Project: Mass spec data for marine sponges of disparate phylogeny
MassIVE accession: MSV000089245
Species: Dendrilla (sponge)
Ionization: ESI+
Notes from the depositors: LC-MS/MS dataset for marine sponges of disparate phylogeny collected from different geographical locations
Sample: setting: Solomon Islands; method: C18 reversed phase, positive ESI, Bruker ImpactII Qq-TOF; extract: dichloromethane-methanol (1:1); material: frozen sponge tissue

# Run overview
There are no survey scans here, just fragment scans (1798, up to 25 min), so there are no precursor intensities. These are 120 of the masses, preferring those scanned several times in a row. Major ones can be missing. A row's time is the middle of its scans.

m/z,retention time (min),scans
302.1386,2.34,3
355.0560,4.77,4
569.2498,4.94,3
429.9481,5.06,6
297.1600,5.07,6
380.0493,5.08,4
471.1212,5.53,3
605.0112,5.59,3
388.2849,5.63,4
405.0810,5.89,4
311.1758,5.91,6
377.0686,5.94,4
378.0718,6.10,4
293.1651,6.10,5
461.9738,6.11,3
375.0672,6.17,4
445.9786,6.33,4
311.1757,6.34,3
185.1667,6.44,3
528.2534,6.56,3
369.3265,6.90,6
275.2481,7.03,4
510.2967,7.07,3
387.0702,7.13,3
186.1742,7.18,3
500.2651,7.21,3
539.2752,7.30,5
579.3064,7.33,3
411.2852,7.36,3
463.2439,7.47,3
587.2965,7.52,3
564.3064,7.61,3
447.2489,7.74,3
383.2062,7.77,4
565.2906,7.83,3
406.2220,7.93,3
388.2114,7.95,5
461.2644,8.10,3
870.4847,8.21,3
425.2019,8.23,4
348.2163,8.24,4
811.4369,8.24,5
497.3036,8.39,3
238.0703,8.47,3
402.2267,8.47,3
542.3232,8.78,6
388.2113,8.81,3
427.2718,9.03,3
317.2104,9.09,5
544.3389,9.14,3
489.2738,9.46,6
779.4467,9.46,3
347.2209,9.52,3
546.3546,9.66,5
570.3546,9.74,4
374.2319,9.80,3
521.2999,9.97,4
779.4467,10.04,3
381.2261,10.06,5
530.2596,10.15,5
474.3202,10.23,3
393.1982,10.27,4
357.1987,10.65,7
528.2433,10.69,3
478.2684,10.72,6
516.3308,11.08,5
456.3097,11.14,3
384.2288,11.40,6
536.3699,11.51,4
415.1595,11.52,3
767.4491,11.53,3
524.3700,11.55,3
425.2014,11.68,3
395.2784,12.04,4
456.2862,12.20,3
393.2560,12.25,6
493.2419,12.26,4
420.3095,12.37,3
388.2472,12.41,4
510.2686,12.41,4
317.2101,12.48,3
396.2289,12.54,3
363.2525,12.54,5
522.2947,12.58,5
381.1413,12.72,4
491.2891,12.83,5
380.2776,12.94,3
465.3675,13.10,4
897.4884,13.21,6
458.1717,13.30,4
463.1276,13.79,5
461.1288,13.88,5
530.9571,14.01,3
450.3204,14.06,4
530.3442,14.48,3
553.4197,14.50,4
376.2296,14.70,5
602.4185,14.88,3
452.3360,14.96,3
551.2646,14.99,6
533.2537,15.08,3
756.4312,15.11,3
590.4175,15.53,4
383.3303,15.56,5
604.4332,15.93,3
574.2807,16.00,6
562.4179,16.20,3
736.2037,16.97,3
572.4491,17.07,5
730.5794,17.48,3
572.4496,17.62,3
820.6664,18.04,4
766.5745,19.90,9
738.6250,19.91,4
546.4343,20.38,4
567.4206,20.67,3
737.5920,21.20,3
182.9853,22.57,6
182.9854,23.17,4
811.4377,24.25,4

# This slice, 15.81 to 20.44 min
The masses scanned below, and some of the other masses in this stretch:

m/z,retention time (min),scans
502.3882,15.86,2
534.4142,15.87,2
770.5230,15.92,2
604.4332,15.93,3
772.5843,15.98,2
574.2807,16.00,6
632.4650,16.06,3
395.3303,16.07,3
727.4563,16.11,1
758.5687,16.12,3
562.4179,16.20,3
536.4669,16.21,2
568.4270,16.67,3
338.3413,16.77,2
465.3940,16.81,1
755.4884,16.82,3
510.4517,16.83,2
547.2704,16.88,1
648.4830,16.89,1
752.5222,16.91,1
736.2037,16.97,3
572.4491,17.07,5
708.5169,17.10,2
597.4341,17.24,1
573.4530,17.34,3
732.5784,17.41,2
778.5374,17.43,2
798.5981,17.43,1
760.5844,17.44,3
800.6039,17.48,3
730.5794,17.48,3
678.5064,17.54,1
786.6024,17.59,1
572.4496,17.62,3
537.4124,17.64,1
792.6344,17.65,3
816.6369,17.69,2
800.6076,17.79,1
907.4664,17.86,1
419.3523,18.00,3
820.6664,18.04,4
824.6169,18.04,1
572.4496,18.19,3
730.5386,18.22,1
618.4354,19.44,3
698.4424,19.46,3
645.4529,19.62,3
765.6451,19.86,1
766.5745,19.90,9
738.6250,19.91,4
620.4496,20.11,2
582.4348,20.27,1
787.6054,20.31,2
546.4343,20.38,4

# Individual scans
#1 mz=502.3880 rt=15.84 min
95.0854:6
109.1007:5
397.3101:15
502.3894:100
The ion is C31H52NO4+.
Fragment ions: m/z 95.0854 C7H11+; m/z 109.1007 C8H13+; m/z 397.3101 C27H41O2+ (C4H11NO2 lost); m/z 502.3894 C31H52NO4+ (precursor)

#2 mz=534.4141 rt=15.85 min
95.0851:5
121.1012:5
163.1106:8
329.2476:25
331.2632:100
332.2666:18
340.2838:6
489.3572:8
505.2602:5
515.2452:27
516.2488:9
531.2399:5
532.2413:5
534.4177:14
Ion formula probably C32H56NO5+.
Fragment ions: m/z 95.0851 C7H11+; m/z 121.1012 C9H13+; m/z 163.1106 C11H15O+; m/z 329.2476 C22H33O2+; m/z 331.2632 C22H35O2+; m/z 340.2838 C20H38NO3+ (C12H18O2 lost); m/z 489.3572 C30H49O5+ (C2H7N lost); m/z 534.4177 C32H56NO5+ (precursor)

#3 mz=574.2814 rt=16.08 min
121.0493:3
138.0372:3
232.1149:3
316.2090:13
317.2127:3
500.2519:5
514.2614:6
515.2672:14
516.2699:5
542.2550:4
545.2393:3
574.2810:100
Losses from the precursor: CH4O to 542.2550, C2H4O2 to 514.2614.

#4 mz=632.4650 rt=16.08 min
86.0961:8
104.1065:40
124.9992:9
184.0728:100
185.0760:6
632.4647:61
Probably LPC 26:2, C34H66NO7P, as [M+H]+.
Fragment ions: m/z 86.0961 C5H12N+; m/z 104.1065 C5H14NO+; m/z 124.9992 C2H6O4P+; m/z 184.0728 C5H15NO4P+; m/z 632.4647 C34H67NO7P+ (precursor)

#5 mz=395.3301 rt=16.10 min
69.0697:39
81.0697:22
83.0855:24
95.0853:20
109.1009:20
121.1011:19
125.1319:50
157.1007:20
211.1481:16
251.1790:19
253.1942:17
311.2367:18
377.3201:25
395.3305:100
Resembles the [M+H]+ spectrum of Ergosterol (CC(C)C(C)C=CC(C)C1CCC2C3=CC=C4CC(O)CCC4(C)C3CCC21C, m/z 397.3465); the precursor differs by -H2. So [M+H]+ of C28H42O. Suggests two fewer hydrogens (one more ring or double bond). The formula is firmer than the structure.
Fragment ions: m/z 69.0697 C5H9+; m/z 81.0697 C6H9+; m/z 83.0855 C6H11+; m/z 95.0853 C7H11+; m/z 109.1009 C8H13+; m/z 121.1011 C9H13+; m/z 125.1319 C9H17+; m/z 157.1007 C12H13+; m/z 211.1481 C16H19+ (C12H24O lost); m/z 251.1790 C19H23+ (C9H20O lost); m/z 253.1942 C19H25+ (C9H18O lost); m/z 311.2367 C22H31O+ (C6H12 lost); m/z 377.3201 C28H41+ (H2O lost); m/z 395.3305 C28H43O+ (precursor)

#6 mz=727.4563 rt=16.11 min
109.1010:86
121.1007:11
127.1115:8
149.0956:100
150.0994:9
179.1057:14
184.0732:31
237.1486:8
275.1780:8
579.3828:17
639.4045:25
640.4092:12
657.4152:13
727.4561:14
Fragments with one fitting formula: 149.0956 C10H13O+, 127.1115 C8H15O+, 121.1007 C9H13+, 109.1010 C8H13+. Ranked ion formulas (unconfirmed): C46H63O7+, score 0.38.

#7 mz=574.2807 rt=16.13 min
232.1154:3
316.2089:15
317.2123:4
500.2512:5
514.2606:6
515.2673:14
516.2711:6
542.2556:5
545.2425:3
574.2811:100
Losses from the precursor: CH4O to 542.2556, C2H4O2 to 514.2606.

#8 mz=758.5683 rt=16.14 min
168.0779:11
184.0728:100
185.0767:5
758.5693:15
[M+H]+ of PC 34:2, C42H80NO8P (rule-based lipid annotation). Only the total of carbons and double bonds is known.
Fragment ions: m/z 168.0779 C5H15NO3P+; m/z 184.0728 C5H15NO4P+; m/z 758.5693 C42H81NO8P+ (precursor)

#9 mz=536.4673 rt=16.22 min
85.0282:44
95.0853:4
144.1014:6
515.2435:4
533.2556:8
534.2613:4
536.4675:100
Tentatively the lipid CAR 26:2 (C33H61NO4, [M+H]+).
Fragment ions: m/z 85.0282 C4H5O2+; m/z 95.0853 C7H11+; m/z 144.1014 C7H14NO2+; m/z 536.4675 C33H62NO4+ (precursor)

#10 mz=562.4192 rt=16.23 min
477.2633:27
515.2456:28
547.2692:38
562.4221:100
Ion formula probably C30H61NO6P+. A better scan would help confirm this.

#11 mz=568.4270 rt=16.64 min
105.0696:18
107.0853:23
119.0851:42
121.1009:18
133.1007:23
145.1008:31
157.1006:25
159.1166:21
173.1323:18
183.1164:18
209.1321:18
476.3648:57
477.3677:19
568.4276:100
Fragments with one fitting formula: 173.1323 C13H17+, 159.1166 C12H15+, 157.1006 C12H13+, 145.1008 C11H13+, 133.1007 C10H13+, 121.1009 C9H13+, 119.0851 C9H11+, 107.0853 C8H11+, 105.0696 C8H9+.

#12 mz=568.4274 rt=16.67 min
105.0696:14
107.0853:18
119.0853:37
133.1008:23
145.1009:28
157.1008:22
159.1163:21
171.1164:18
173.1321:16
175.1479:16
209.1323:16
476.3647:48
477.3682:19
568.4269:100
Fragments with one fitting formula: 173.1321 C13H17+, 171.1164 C13H15+, 159.1163 C12H15+, 157.1008 C12H13+, 145.1009 C11H13+, 133.1008 C10H13+, 119.0853 C9H11+, 107.0853 C8H11+, 105.0696 C8H9+.

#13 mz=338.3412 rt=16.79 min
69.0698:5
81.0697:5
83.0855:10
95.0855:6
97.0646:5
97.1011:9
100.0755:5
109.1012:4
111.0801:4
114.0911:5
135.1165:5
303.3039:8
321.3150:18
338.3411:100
C22H44NO+; most likely C22H43NO as [M+H]+. No structure assigned. Likely class: Fatty Acyls.
Fragment ions: m/z 69.0698 C5H9+; m/z 81.0697 C6H9+; m/z 83.0855 C6H11+; m/z 95.0855 C7H11+; m/z 97.0646 C6H9O+; m/z 97.1011 C7H13+; m/z 100.0755 C5H10NO+; m/z 109.1012 C8H13+; m/z 111.0801 C7H11O+; m/z 114.0911 C6H12NO+; m/z 135.1165 C10H15+; m/z 303.3039 C22H39+ (H2O + NH3 lost); m/z 321.3150 C22H41O+ (NH3 lost); m/z 338.3411 C22H44NO+ (precursor)

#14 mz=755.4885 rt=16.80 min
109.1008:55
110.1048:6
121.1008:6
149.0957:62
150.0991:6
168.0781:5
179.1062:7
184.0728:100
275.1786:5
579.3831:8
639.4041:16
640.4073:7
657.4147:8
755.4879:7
Fragments with one fitting formula: 149.0957 C10H13O+, 121.1008 C9H13+, 109.1008 C8H13+. Ranked ion formulas (unconfirmed): C40H73N2O7P2+, score 0.13.

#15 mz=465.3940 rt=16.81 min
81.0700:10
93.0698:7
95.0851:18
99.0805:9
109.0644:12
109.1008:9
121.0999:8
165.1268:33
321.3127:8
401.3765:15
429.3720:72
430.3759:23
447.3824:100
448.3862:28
The ion is C29H53O4+.
Fragment ions: m/z 81.0700 C6H9+; m/z 93.0698 C7H9+; m/z 95.0851 C7H11+; m/z 99.0805 C6H11O+; m/z 109.0644 C7H9O+; m/z 109.1008 C8H13+; m/z 121.0999 C9H13+; m/z 165.1268 C11H17O+; m/z 321.3127 C22H41O+ (C7H12O3 lost); m/z 401.3765 C28H49O+ (CH2O2 + H2O lost); m/z 429.3720 C29H49O2+ (2 H2O lost); m/z 447.3824 C29H51O3+ (H2O lost)

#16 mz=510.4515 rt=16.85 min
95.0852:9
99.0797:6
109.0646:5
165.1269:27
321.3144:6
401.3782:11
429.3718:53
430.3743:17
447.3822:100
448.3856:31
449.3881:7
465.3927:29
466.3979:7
Ion formula probably C31H60NO4+.
Fragment ions: m/z 95.0852 C7H11+; m/z 99.0797 C6H11O+; m/z 109.0646 C7H9O+; m/z 165.1269 C11H17O+; m/z 321.3144 C22H41O+ (C9H19NO3 lost); m/z 401.3782 C28H49O+; m/z 429.3718 C29H49O2+; m/z 447.3822 C29H51O3+; m/z 465.3927 C29H53O4+ (C2H7N lost)

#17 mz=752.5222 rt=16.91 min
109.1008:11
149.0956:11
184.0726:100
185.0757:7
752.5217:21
Fragments are those of a phosphatidylcholine. Mass fits PC 34:5, C42H74NO8P, as [M+H]+. Only the total of carbons and double bonds is known.
Fragment ions: m/z 109.1008 C8H13+; m/z 149.0956 C10H13O+; m/z 184.0726 C5H15NO4P+; m/z 752.5217 C42H75NO8P+ (precursor)

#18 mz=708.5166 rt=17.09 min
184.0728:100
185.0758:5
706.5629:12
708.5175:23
Ion formula probably C37H75NO9P+. Likely class: Glycerophospholipids.
Fragment ions: m/z 184.0728 C5H15NO4P+; m/z 708.5175 C37H75NO9P+ (precursor)
Possible structures for C37H75NO9P [M]+ (probability): 9% CCCCCCCCCCCCCCCC(=O)OCC(COP(=O)(O)OCC[N+](C)(C)C)OC(=O)CCCCCCCCCCCOC; 91% other

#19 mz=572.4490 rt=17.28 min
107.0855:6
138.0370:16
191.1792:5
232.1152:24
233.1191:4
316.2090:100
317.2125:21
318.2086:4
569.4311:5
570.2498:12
Ranked ion formulas (unconfirmed): C36H62NO2S+, score 0.62. Top candidate: [M+H]+ of C36H61NO2S. Assuming C36H62NO2S+: fragment formulas: 316.2090 C20H30NS+, 232.1152 C14H18NS+, 191.1792 C14H23+, 138.0370 C7H8NS+, 107.0855 C8H11+.

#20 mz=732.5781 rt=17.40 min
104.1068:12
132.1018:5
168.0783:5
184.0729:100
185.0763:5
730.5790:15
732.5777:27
Ion formula probably C41H81NO7P+. The selected precursor is its M+2 isotope peak.

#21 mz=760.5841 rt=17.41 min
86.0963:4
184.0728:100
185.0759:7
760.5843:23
Level 3: PC 34:1 | C42H82NO8P | [M+H]+.
Fragment ions: m/z 86.0963 C5H12N+; m/z 184.0728 C5H15NO4P+; m/z 760.5843 C42H83NO8P+ (precursor)

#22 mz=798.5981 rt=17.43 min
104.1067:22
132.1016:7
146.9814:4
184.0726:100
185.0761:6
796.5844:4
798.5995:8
Ion formula probably C45H85NO8P+.
Fragment ions: m/z 104.1067 C5H14NO+; m/z 132.1016 C6H14NO2+; m/z 184.0726 C5H15NO4P+; m/z 798.5995 C45H85NO8P+ (precursor)

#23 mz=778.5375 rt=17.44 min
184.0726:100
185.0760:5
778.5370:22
Fragments are those of a phosphatidylcholine. Mass fits PC 36:6, C44H76NO8P, as [M+H]+.
Fragment ions: m/z 184.0726 C5H15NO4P+; m/z 778.5370 C44H77NO8P+ (precursor)

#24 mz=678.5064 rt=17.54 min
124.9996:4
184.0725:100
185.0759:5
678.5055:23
C36H73NO8P+; most likely C36H72NO8P as [M+H]+. No structure assigned. Likely class: Glycerophospholipids.
Fragment ions: m/z 124.9996 C2H6O4P+; m/z 184.0725 C5H15NO4P+; m/z 678.5055 C36H73NO8P+ (precursor)

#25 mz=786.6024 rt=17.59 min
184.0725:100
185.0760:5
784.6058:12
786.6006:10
The ion is C44H85NO8P+.
Fragment ions: m/z 184.0725 C5H15NO4P+; m/z 786.6006 C44H85NO8P+ (precursor)

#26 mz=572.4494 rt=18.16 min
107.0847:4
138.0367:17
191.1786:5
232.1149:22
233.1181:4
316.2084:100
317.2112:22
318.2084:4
Ranked ion formulas (unconfirmed): C36H62NO2S+, score 0.70. Top candidate: [M+H]+ of C36H61NO2S. Assuming C36H62NO2S+: fragment formulas: 316.2084 C20H30NS+, 232.1149 C14H18NS+, 191.1786 C14H23+, 138.0367 C7H8NS+, 107.0847 C8H11+.

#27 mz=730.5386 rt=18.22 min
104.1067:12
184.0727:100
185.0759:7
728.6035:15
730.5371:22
PC 32:2, C40H76NO8P, [M+H]+; phosphatidylcholine by its class-specific fragments. Sum composition; the individual chains are not resolved.
Fragment ions: m/z 104.1067 C5H14NO+; m/z 184.0727 C5H15NO4P+; m/z 730.5371 C40H77NO8P+ (precursor)

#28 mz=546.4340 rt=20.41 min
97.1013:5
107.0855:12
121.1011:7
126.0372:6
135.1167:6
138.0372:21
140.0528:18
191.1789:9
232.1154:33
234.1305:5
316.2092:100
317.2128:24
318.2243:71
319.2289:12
Fragments with one fitting formula: 135.1167 C10H15+, 121.1011 C9H13+, 107.0855 C8H11+.

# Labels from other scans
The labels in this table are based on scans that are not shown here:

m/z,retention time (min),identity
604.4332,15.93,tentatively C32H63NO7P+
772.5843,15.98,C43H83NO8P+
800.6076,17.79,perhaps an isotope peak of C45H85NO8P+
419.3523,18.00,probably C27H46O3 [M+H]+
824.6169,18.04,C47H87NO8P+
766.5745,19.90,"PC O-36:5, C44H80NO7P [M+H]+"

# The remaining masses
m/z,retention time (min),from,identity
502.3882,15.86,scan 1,C31H52NO4+
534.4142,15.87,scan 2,tentatively C32H56NO5+
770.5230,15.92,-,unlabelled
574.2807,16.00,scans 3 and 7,unlabelled
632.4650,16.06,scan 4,"likely LPC 26:2, C34H66NO7P [M+H]+"
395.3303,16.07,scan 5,probably C28H42O [M+H]+
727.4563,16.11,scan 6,unlabelled
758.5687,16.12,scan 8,"PC 34:2, C42H80NO8P [M+H]+"
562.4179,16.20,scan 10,tentatively C30H61NO6P+
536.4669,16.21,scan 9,"tentatively CAR 26:2, C33H61NO4 [M+H]+"
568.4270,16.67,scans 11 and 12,unlabelled
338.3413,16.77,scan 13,probably C22H43NO [M+H]+
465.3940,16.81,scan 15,C29H53O4+
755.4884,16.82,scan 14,unlabelled
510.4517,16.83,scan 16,tentatively C31H60NO4+
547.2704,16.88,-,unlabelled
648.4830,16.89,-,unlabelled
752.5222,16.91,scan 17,"PC 34:5, C42H74NO8P [M+H]+"
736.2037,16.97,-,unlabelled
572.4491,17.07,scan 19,unlabelled
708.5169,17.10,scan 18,tentatively C37H75NO9P+
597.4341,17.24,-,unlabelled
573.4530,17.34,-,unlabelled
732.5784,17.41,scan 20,perhaps an isotope peak of C41H81NO7P+
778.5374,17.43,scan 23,"PC 36:6, C44H76NO8P [M+H]+"
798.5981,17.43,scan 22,tentatively C45H85NO8P+
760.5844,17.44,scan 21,"PC 34:1, C42H82NO8P [M+H]+"
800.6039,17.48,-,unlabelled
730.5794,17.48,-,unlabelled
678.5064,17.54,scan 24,probably C36H72NO8P [M+H]+
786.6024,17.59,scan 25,C44H85NO8P+
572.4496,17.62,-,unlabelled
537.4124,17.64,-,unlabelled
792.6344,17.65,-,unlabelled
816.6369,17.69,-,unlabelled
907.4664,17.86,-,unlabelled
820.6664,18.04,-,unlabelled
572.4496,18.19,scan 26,unlabelled
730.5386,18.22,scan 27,"PC 32:2, C40H76NO8P [M+H]+"
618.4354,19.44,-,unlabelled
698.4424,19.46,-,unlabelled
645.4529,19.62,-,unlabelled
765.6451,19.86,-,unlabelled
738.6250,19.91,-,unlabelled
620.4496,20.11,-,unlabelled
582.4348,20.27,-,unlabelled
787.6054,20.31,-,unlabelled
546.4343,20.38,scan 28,unlabelled